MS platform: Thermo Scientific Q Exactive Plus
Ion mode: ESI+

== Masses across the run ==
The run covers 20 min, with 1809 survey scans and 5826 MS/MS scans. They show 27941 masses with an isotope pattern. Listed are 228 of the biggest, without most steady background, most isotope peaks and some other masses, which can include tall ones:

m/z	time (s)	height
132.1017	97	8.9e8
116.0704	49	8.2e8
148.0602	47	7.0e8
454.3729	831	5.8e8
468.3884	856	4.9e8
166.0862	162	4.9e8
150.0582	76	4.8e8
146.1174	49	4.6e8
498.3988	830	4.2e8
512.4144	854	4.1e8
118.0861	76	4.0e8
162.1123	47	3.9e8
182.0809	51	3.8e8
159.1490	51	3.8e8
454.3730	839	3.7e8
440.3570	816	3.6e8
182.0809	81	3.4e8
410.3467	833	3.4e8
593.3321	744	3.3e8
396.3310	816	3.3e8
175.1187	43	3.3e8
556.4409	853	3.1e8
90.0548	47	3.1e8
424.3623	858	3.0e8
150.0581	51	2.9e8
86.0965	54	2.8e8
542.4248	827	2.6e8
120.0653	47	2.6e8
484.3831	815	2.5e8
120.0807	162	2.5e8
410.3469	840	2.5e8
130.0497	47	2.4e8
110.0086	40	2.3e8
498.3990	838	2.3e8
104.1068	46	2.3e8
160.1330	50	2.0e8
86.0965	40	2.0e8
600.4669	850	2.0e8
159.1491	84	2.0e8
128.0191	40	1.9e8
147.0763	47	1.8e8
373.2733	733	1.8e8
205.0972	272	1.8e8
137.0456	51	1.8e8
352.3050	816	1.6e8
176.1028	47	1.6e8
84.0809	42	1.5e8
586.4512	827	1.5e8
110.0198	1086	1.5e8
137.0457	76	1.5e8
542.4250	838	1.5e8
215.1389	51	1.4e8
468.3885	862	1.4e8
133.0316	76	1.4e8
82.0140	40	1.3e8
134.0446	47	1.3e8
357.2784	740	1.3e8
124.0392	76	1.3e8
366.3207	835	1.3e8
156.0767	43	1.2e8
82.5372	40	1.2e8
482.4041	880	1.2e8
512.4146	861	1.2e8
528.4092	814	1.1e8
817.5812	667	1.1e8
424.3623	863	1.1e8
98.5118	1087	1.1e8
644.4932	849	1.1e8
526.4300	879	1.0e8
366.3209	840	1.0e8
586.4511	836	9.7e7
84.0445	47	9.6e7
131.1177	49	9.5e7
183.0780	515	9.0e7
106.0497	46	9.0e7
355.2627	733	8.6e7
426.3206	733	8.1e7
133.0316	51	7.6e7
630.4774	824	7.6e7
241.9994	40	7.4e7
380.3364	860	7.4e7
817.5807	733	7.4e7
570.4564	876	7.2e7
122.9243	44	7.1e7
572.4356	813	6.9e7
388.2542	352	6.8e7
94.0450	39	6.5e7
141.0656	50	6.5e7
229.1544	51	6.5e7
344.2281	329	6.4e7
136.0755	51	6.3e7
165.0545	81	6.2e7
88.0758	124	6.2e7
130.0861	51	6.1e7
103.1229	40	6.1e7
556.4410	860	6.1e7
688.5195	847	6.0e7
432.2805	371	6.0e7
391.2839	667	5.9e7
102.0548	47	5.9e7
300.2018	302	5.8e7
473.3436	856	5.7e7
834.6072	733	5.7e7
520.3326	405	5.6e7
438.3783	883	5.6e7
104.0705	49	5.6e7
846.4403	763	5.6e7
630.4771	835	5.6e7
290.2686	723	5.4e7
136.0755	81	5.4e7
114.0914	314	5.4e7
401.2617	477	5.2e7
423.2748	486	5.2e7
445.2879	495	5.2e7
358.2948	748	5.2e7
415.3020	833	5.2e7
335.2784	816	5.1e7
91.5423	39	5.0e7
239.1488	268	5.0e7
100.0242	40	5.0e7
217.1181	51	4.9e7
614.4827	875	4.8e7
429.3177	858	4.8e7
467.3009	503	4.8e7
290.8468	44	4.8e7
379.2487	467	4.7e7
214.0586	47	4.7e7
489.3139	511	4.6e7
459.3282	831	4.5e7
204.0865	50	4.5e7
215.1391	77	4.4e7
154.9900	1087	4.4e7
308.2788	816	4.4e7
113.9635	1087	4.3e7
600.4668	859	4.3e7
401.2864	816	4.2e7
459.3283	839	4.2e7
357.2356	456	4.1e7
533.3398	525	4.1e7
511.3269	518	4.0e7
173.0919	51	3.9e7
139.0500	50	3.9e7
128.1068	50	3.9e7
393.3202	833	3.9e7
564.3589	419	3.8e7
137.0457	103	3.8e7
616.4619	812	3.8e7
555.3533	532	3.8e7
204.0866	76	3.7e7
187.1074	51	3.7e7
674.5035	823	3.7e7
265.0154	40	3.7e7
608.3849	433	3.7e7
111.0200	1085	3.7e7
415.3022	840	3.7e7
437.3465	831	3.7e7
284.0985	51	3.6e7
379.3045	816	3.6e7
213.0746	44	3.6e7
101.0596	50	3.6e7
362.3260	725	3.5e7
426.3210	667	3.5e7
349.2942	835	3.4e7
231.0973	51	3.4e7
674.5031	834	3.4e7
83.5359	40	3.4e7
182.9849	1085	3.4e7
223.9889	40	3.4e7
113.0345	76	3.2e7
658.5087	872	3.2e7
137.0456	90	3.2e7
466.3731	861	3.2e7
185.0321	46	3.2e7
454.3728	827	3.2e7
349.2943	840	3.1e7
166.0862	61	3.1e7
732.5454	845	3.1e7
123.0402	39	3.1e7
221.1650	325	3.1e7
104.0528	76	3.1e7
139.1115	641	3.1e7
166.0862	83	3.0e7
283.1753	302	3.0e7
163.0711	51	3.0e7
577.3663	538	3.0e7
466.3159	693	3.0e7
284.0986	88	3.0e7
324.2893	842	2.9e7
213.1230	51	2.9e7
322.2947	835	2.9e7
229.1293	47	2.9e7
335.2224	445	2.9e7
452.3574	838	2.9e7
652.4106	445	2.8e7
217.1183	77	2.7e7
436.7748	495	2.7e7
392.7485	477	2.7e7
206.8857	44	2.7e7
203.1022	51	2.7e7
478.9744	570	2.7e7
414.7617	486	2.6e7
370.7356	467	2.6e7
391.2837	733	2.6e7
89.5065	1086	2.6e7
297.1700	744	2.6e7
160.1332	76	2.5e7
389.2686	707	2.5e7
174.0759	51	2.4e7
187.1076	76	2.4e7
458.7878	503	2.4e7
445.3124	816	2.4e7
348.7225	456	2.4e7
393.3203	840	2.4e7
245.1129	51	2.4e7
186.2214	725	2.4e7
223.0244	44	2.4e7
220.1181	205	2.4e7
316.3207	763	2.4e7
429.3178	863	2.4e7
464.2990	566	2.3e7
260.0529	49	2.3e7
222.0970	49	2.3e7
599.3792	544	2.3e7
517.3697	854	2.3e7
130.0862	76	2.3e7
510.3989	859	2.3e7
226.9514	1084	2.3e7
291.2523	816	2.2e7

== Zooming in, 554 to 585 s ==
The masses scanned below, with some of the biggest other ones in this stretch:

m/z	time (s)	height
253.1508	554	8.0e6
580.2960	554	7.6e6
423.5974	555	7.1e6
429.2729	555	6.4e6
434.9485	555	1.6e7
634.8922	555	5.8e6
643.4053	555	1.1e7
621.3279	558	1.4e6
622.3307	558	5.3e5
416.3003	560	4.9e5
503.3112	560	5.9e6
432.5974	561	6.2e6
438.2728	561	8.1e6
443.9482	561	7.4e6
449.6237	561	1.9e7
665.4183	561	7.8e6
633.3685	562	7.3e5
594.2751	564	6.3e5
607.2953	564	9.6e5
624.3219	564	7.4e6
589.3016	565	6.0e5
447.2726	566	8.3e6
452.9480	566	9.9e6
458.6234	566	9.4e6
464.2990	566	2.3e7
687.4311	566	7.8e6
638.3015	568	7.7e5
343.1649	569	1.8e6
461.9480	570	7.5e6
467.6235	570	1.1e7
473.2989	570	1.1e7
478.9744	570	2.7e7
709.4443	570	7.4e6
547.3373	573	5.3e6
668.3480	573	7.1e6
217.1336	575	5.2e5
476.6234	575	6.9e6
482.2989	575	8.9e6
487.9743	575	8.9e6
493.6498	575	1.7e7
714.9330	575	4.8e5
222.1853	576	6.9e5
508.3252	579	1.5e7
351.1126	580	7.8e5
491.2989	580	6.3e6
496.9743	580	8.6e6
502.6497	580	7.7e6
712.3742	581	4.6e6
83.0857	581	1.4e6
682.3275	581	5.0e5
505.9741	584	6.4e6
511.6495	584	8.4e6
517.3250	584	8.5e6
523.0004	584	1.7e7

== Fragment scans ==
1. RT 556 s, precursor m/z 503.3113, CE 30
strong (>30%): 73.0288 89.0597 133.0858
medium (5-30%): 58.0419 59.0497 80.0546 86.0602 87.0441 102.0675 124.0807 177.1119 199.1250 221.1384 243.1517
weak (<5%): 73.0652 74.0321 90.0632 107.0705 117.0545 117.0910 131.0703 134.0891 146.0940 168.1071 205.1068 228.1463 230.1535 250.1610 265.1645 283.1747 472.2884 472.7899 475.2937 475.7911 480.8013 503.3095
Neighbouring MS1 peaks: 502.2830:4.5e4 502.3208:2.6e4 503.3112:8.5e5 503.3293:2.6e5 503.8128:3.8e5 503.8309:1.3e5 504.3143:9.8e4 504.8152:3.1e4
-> Reads as multiply charged ion. Another ion of the same compound would help confirm this. Confidence 0.90.

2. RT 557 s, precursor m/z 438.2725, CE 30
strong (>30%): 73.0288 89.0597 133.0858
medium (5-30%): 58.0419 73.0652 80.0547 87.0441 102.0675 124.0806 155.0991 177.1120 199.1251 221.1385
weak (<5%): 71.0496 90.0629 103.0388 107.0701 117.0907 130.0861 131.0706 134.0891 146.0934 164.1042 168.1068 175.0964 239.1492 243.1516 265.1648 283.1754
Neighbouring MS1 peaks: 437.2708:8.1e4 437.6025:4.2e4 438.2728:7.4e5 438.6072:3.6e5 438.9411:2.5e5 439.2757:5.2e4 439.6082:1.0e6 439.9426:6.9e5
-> Reads as multiply charged ion. Another ion of the same compound would help confirm this. Confidence 0.90.

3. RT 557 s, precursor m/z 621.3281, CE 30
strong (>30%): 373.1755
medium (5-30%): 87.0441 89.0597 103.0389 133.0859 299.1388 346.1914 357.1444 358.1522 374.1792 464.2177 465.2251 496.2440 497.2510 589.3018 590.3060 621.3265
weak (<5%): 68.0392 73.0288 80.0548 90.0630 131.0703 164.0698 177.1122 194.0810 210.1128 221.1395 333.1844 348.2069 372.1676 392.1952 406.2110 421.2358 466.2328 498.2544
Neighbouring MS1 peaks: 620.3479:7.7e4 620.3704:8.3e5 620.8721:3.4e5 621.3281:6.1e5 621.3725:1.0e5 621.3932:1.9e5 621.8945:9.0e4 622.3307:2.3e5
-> Likely formula C34H44N4O7 ([M+H]+, ion C34H45N4O7+). Confidence 0.78. The spectrum may be mixed.
Peak assignments:
  73.0288 = C3H5O2+
  87.0441 = C4H7O2+
  103.0389 = C4H7O3+
  299.1388 = C17H19N2O3+
  333.1844 = C23H25O2+
  346.1914 = C22H24N3O+
  348.2069 = C22H26N3O+
  357.1444 = C19H21N2O5+
  358.1522 = C19H22N2O5+•
  373.1755 = C20H25N2O5+
  406.2110 = C24H28N3O3+
  464.2177 = C26H30N3O5+
  496.2440 = C27H34N3O6+
  497.2510 = C27H35N3O6+•
  589.3018 = C33H41N4O6+ (loss of CH4O)
  621.3265 = precursor

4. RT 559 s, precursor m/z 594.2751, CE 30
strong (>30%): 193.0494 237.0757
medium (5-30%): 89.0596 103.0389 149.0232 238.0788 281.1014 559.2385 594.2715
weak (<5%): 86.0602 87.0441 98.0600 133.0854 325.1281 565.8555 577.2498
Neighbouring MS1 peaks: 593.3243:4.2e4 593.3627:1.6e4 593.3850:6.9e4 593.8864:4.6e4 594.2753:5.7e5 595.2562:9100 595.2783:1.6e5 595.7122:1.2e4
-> Likely formula C26H40O14 ([M+NH4]+, ion C26H44NO14+). Confidence 0.96.
Peak assignments:
  89.0596 = C4H9O2+
  103.0389 = C4H7O3+
  149.0232 = C8H5O3+
  193.0494 = C10H9O4+
  237.0757 = C12H13O5+
  281.1014 = C14H17O6+
  559.2385 = C26H39O13+ (loss of H2O + NH3)
  594.2715 = precursor

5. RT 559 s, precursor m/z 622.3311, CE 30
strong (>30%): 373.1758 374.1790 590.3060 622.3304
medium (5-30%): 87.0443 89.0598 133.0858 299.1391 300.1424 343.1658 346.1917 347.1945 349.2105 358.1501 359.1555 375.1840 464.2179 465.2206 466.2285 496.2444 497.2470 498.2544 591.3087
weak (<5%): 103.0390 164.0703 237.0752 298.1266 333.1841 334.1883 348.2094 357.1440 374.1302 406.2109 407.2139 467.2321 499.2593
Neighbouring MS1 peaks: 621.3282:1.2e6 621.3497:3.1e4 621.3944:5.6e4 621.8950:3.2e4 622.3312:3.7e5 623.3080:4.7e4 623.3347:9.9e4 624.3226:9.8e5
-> Likely formula C34H44N4O7 ([M+H]+, ion C34H45N4O7+). What was isolated is the M+1 isotope of that ion. Confidence 0.72.

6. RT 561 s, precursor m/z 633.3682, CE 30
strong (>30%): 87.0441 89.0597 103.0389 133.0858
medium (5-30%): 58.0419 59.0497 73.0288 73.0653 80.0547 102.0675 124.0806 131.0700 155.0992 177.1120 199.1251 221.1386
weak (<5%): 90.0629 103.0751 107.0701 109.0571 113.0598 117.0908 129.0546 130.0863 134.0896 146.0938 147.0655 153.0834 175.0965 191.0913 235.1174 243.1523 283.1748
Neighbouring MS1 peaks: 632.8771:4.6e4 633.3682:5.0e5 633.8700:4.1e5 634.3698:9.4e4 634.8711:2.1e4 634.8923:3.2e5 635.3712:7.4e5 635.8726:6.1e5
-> Likely formula C28H56O15 ([M+H]+, ion C28H57O15+). Confidence 0.96.
Possible structures for C28H56O15 [M+H]+ (probability):
  COC(=O)CCOCCOCCOCCOCCOCCOCCOCCOCCOCCOCCOCCOCCO, p=0.20
  something else, p=0.80
Peak assignments:
  59.0497 = C3H7O+
  73.0288 = C3H5O2+
  73.0653 = C4H9O+
  87.0441 = C4H7O2+
  89.0597 = C4H9O2+
  103.0389 = C4H7O3+
  117.0908 = C6H13O2+
  131.0700 = C6H11O3+
  177.1120 = C8H17O4+
  221.1386 = C10H21O5+

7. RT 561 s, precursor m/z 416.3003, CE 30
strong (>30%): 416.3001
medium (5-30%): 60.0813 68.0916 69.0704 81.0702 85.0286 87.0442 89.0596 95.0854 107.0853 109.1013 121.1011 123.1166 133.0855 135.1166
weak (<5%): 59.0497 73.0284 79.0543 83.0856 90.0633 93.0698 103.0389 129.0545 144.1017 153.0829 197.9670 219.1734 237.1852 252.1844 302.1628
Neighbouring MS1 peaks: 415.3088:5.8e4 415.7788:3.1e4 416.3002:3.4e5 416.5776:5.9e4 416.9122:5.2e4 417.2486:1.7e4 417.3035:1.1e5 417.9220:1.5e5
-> acylcarnitine; CAR 15:1;O2; C22H41NO6; [M+H]+.
Peak assignments:
  59.0497 = C3H7O+
  60.0813 = C3H10N+
  69.0704 = C5H9+
  73.0284 = C3H5O2+
  79.0543 = C6H7+
  81.0702 = C6H9+
  83.0856 = C6H11+
  85.0286 = C4H5O2+
  87.0442 = C4H7O2+
  93.0698 = C7H9+
  95.0854 = C7H11+
  103.0389 = C4H7O3+
  107.0853 = C8H11+
  109.1013 = C8H13+
  121.1011 = C9H13+
  123.1166 = C9H15+
  129.0545 = C6H9O3+
  135.1166 = C10H15+
  144.1017 = C7H14NO2+
  219.1734 = C15H23O+
  237.1852 = C15H25O2+
  416.3001 = precursor

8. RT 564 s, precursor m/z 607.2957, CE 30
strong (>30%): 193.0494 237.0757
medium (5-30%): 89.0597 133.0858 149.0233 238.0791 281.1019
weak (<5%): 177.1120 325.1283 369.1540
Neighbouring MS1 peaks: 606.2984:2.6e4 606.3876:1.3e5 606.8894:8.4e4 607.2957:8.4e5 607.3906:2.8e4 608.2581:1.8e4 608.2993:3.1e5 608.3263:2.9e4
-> Likely formula C28H46O14 ([M+H]+, ion C28H47O14+). Confidence 0.94. Class: Benzene and substituted derivatives.
Peak assignments:
  89.0597 = C4H9O2+
  149.0233 = C8H5O3+
  177.1120 = C8H17O4+
  193.0494 = C10H9O4+
  237.0757 = C12H13O5+
  281.1019 = C14H17O6+

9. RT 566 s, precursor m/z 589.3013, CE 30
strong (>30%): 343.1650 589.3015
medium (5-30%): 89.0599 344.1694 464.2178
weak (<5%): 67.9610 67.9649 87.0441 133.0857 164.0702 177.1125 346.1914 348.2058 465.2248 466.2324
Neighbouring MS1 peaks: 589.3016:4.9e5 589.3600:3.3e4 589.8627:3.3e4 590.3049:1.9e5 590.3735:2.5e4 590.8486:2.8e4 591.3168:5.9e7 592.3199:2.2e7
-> Likely formula C33H40N4O6 ([M+H]+, ion C33H41N4O6+). Confidence 0.94. Class: Tetrapyrroles and derivatives.
Possible structures for C33H40N4O6 [M+H]+ (probability):
  C=CC1=C(C)C(CC2=NC(=Cc3[nH]c(CC4NC(=O)C(C)=C4CC)c(C)c3CCC(=O)O)C(CCC(=O)O)=C2C)NC1=O, p=0.42
  something else, p=0.58
Peak assignments:
  164.0702 = C9H10NO2+
  343.1650 = C19H23N2O4+
  464.2178 = C26H30N3O5+
  466.2324 = C26H32N3O5+
  589.3015 = precursor

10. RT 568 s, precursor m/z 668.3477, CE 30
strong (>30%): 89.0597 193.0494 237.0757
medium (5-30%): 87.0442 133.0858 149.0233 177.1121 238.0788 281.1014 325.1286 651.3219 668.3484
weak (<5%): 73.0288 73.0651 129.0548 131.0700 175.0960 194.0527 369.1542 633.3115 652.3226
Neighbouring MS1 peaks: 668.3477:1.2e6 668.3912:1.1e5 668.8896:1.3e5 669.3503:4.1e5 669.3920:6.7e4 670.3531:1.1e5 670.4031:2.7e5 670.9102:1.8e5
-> Likely formula C30H50O15 ([M+NH4]+, ion C30H54NO15+). Confidence 0.97. Class: Benzene and substituted derivatives.
Peak assignments:
  73.0288 = C3H5O2+
  87.0442 = C4H7O2+
  89.0597 = C4H9O2+
  149.0233 = C8H5O3+
  177.1121 = C8H17O4+
  193.0494 = C10H9O4+
  237.0757 = C12H13O5+
  281.1014 = C14H17O6+
  325.1286 = C16H21O7+
  633.3115 = C30H49O14+ (loss of H2O + NH3)
  651.3219 = C30H51O15+ (loss of NH3)
  668.3484 = precursor

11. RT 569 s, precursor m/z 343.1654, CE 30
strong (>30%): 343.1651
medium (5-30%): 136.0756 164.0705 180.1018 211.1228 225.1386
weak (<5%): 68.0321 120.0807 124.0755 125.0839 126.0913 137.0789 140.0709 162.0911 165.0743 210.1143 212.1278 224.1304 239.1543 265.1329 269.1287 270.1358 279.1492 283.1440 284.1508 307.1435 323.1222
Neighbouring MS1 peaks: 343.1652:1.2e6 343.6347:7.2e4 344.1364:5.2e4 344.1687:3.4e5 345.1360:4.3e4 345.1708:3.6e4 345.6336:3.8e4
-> Composition C19H23N2O4+; not identified further. Possibly formed in the source. Confidence 0.91.
Peak assignments:
  124.0755 = C7H10NO+
  136.0756 = C8H10NO+
  162.0911 = C10H12NO+
  164.0705 = C9H10NO2+
  180.1018 = C10H14NO2+
  211.1228 = C14H15N2+
  225.1386 = C15H17N2+
  239.1543 = C16H19N2+
  265.1329 = C17H17N2O+ (loss of C2H6O3)
  269.1287 = C16H17N2O2+ (loss of C3H6O2)
  283.1440 = C17H19N2O2+ (loss of C2H4O2)
  343.1651 = precursor

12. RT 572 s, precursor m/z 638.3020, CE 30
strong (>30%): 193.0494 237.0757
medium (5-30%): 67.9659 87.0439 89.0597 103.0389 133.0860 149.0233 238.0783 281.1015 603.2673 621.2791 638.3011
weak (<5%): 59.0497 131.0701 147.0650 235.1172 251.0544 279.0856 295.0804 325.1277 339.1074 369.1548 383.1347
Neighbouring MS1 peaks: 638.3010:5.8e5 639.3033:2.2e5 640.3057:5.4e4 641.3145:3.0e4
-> Likely formula C28H44O15 ([M+NH4]+, ion C28H48NO15+). Confidence 0.96. Class: Benzene and substituted derivatives.
Peak assignments:
  87.0439 = C4H7O2+
  89.0597 = C4H9O2+
  103.0389 = C4H7O3+
  149.0233 = C8H5O3+
  193.0494 = C10H9O4+
  237.0757 = C12H13O5+
  281.1015 = C14H17O6+
  638.3011 = precursor

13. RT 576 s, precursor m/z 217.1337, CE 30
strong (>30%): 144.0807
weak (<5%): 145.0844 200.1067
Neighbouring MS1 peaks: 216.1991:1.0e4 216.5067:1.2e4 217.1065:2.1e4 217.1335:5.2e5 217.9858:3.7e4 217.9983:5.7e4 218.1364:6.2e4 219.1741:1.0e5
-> [M+H]+ of C13H16N2O; a weak lead is C3:0 Tryptamine, CCC(=O)NCCc1c[nH]c2ccccc12 or something close to it. Confidence 0.64. Class: Indoles and derivatives.
Possible structures for C13H16N2O [M+H]+ (probability):
  C3:0 Tryptamine, CCC(=O)NCCc1c[nH]c2ccccc12, p=0.28
  something else, p=0.72
Peak assignments:
  144.0807 = C10H10N+ (loss of C3H7NO)

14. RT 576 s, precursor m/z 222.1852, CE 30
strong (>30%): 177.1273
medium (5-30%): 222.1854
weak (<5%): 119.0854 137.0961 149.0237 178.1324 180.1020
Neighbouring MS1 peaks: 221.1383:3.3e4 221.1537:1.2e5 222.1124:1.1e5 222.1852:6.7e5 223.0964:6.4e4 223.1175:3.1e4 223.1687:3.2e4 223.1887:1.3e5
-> Composition C14H24NO+; not identified further. Confidence 0.99.
Peak assignments:
  177.1273 = C12H17O+ (loss of C2H7N)
  222.1854 = precursor

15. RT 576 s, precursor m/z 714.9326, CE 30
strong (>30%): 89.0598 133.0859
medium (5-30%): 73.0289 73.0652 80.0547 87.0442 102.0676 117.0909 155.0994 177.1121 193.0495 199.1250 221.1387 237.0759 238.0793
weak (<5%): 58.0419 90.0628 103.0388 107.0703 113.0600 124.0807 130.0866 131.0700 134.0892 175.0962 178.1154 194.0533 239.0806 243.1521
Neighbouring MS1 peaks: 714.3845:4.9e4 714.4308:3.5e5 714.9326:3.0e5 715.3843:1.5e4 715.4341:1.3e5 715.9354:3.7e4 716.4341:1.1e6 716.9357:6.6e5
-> Fragments with one fitting formula: 117.0909 C6H13O2+, 89.0598 C4H9O2+, 87.0442 C4H7O2+, 73.0652 C4H9O+, 73.0289 C3H5O2+. Possible markers: 89.0598 (polyethylene glycol unit). The spectrum may be mixed.

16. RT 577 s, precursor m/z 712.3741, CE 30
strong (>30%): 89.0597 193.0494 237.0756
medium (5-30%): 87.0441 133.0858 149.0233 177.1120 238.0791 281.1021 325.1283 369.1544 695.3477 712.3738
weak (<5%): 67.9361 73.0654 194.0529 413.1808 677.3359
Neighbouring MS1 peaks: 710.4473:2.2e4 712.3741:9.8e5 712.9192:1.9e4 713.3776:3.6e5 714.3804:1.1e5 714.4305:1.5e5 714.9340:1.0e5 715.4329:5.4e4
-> Likely formula C32H54O16 ([M+NH4]+, ion C32H58NO16+). Confidence 0.97. Class: Benzene and substituted derivatives.
Possible structures for C32H54O16 [M+NH4]+ (probability):
  O=C(OCCOCCOCCOCCOCCOCCO)c1ccccc1C(=O)OCCOCCOCCOCCOCCOCCO (in silico), p=0.09
  O=C(OCCOCCOCCOCCOCCOCCO)c1ccc(C(=O)OCCOCCOCCOCCOCCOCCO)cc1 (in silico), p=0.03
  something else, p=0.88
Peak assignments:
  87.0441 = C4H7O2+
  89.0597 = C4H9O2+
  149.0233 = C8H5O3+
  177.1120 = C8H17O4+
  193.0494 = C10H9O4+
  237.0756 = C12H13O5+
  281.1021 = C14H17O6+
  325.1283 = C16H21O7+
  369.1544 = C18H25O8+
  677.3359 = C32H53O15+ (loss of H2O + NH3)
  695.3477 = C32H55O16+ (loss of NH3)
  712.3738 = precursor

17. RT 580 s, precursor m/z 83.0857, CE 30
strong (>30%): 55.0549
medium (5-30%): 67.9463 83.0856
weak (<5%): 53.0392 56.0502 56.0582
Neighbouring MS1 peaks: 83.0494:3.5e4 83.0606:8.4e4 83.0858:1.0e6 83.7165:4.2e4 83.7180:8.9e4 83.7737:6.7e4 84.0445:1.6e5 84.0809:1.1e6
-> Composition C6H11+; not identified further. Confidence 0.99.
Peak assignments:
  55.0549 = C4H7+ (loss of C2H4)
  83.0856 = precursor

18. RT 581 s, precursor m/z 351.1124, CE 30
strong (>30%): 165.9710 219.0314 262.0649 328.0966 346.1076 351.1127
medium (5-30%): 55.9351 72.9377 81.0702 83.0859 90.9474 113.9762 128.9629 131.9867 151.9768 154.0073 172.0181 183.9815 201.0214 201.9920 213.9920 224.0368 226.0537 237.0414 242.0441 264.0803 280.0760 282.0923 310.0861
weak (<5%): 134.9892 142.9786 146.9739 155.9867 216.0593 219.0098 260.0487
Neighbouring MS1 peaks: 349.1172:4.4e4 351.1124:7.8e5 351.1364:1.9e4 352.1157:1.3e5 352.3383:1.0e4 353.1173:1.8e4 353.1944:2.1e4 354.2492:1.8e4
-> Fragments with one fitting formula: 83.0859 C6H11+, 81.0702 C6H9+.

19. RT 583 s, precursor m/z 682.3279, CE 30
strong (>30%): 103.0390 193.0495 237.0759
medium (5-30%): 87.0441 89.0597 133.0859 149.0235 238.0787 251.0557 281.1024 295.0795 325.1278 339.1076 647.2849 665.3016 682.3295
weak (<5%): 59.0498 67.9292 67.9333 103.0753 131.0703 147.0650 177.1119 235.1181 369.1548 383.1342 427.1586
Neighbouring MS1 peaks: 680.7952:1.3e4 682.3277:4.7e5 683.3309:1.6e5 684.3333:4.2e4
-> Likely formula C30H48O16 ([M+NH4]+, ion C30H52NO16+). Confidence 0.97. Class: Benzene and substituted derivatives.
Peak assignments:
  87.0441 = C4H7O2+
  89.0597 = C4H9O2+
  103.0390 = C4H7O3+
  149.0235 = C8H5O3+
  193.0495 = C10H9O4+
  237.0759 = C12H13O5+
  251.0557 = C12H11O6+
  281.1024 = C14H17O6+
  325.1278 = C16H21O7+
  339.1076 = C16H19O8+
  665.3016 = C30H49O16+ (loss of NH3)
  682.3295 = precursor

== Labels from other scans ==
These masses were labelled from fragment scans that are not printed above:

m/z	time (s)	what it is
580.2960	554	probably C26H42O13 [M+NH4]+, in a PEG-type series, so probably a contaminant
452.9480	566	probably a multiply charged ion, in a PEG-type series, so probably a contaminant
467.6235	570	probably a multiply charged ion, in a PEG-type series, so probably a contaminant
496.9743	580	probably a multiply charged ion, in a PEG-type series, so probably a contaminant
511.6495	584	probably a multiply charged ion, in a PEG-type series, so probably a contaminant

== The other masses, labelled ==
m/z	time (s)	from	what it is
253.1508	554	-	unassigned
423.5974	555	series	likely a PEG-type polymer or detergent, in a series 44.026 Da apart in neutral mass
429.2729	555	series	likely a PEG-type polymer or detergent, in a series 44.026 Da apart in neutral mass
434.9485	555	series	likely a PEG-type polymer or detergent, in a series 44.026 Da apart in neutral mass
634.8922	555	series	likely a PEG-type polymer or detergent, in a series 44.026 Da apart in neutral mass
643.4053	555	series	likely a PEG-type polymer or detergent, in a series 44.026 Da apart in neutral mass
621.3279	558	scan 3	probably C34H44N4O7 [M+H]+ (the spectrum may be mixed)
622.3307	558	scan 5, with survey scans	probably an isotope peak of 621.3279
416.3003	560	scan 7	CAR 15:1;O2, C22H41NO6 [M+H]+
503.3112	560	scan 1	probably a multiply charged ion, in a PEG-type series, so probably a contaminant
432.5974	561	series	likely a PEG-type polymer or detergent, in a series 44.026 Da apart in neutral mass
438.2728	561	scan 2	probably a multiply charged ion, in a PEG-type series, so probably a contaminant
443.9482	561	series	likely a PEG-type polymer or detergent, in a series 44.026 Da apart in neutral mass
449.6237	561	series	likely a PEG-type polymer or detergent, in a series 44.026 Da apart in neutral mass
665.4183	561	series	likely a PEG-type polymer or detergent, in a series 44.026 Da apart in neutral mass
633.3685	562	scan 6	probably C28H56O15 [M+H]+
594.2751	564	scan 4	probably C26H40O14 [M+NH4]+
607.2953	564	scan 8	probably C28H46O14 [M+H]+
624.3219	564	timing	probably [M+NH4]+ of the molecule that gives 607.2953 (C28H46O14)
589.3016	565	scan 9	probably C33H40N4O6 [M+H]+
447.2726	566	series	likely a PEG-type polymer or detergent, in a series 44.026 Da apart in neutral mass
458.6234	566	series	likely a PEG-type polymer or detergent, in a series 44.026 Da apart in neutral mass
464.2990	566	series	likely a PEG-type polymer or detergent, in a series 44.026 Da apart in neutral mass
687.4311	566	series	likely a PEG-type polymer or detergent, in a series 44.026 Da apart in neutral mass
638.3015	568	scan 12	probably C28H44O15 [M+NH4]+
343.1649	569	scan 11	probably C19H23N2O4+
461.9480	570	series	likely a PEG-type polymer or detergent, in a series 44.026 Da apart in neutral mass
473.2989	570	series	likely a PEG-type polymer or detergent, in a series 44.026 Da apart in neutral mass
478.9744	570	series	likely a PEG-type polymer or detergent, in a series 44.026 Da apart in neutral mass
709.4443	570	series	likely a PEG-type polymer or detergent, in a series 44.026 Da apart in neutral mass
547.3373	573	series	likely a PEG-type polymer or detergent, in a series 44.026 Da apart in neutral mass
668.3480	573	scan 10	probably C30H50O15 [M+NH4]+, in a PEG-type series, so probably a contaminant
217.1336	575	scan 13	tentatively C3:0 Tryptamine or an isomer, C13H16N2O [M+H]+
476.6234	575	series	likely a PEG-type polymer or detergent, in a series 44.026 Da apart in neutral mass
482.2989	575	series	likely a PEG-type polymer or detergent, in a series 44.026 Da apart in neutral mass
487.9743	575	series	likely a PEG-type polymer or detergent, in a series 44.026 Da apart in neutral mass
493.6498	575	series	likely a PEG-type polymer or detergent, in a series 44.026 Da apart in neutral mass
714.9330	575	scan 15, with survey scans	probably an isotope peak of 714.4310
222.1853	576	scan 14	C14H24NO+
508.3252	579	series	likely a PEG-type polymer or detergent, in a series 44.026 Da apart in neutral mass
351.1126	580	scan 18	unassigned
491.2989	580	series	likely a PEG-type polymer or detergent, in a series 44.026 Da apart in neutral mass
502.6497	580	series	likely a PEG-type polymer or detergent, in a series 44.026 Da apart in neutral mass
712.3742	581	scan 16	probably C32H54O16 [M+NH4]+, in a PEG-type series, so probably a contaminant
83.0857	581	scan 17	C6H11+
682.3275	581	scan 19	probably C30H48O16 [M+NH4]+
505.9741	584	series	likely a PEG-type polymer or detergent, in a series 44.026 Da apart in neutral mass
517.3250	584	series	likely a PEG-type polymer or detergent, in a series 44.026 Da apart in neutral mass
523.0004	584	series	likely a PEG-type polymer or detergent, in a series 44.026 Da apart in neutral mass

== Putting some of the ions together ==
- At 564 s, 2 masses probably come from one molecule, C28H46O14: 607.2953 [M+H]+ and 624.3219 [M+NH4]+.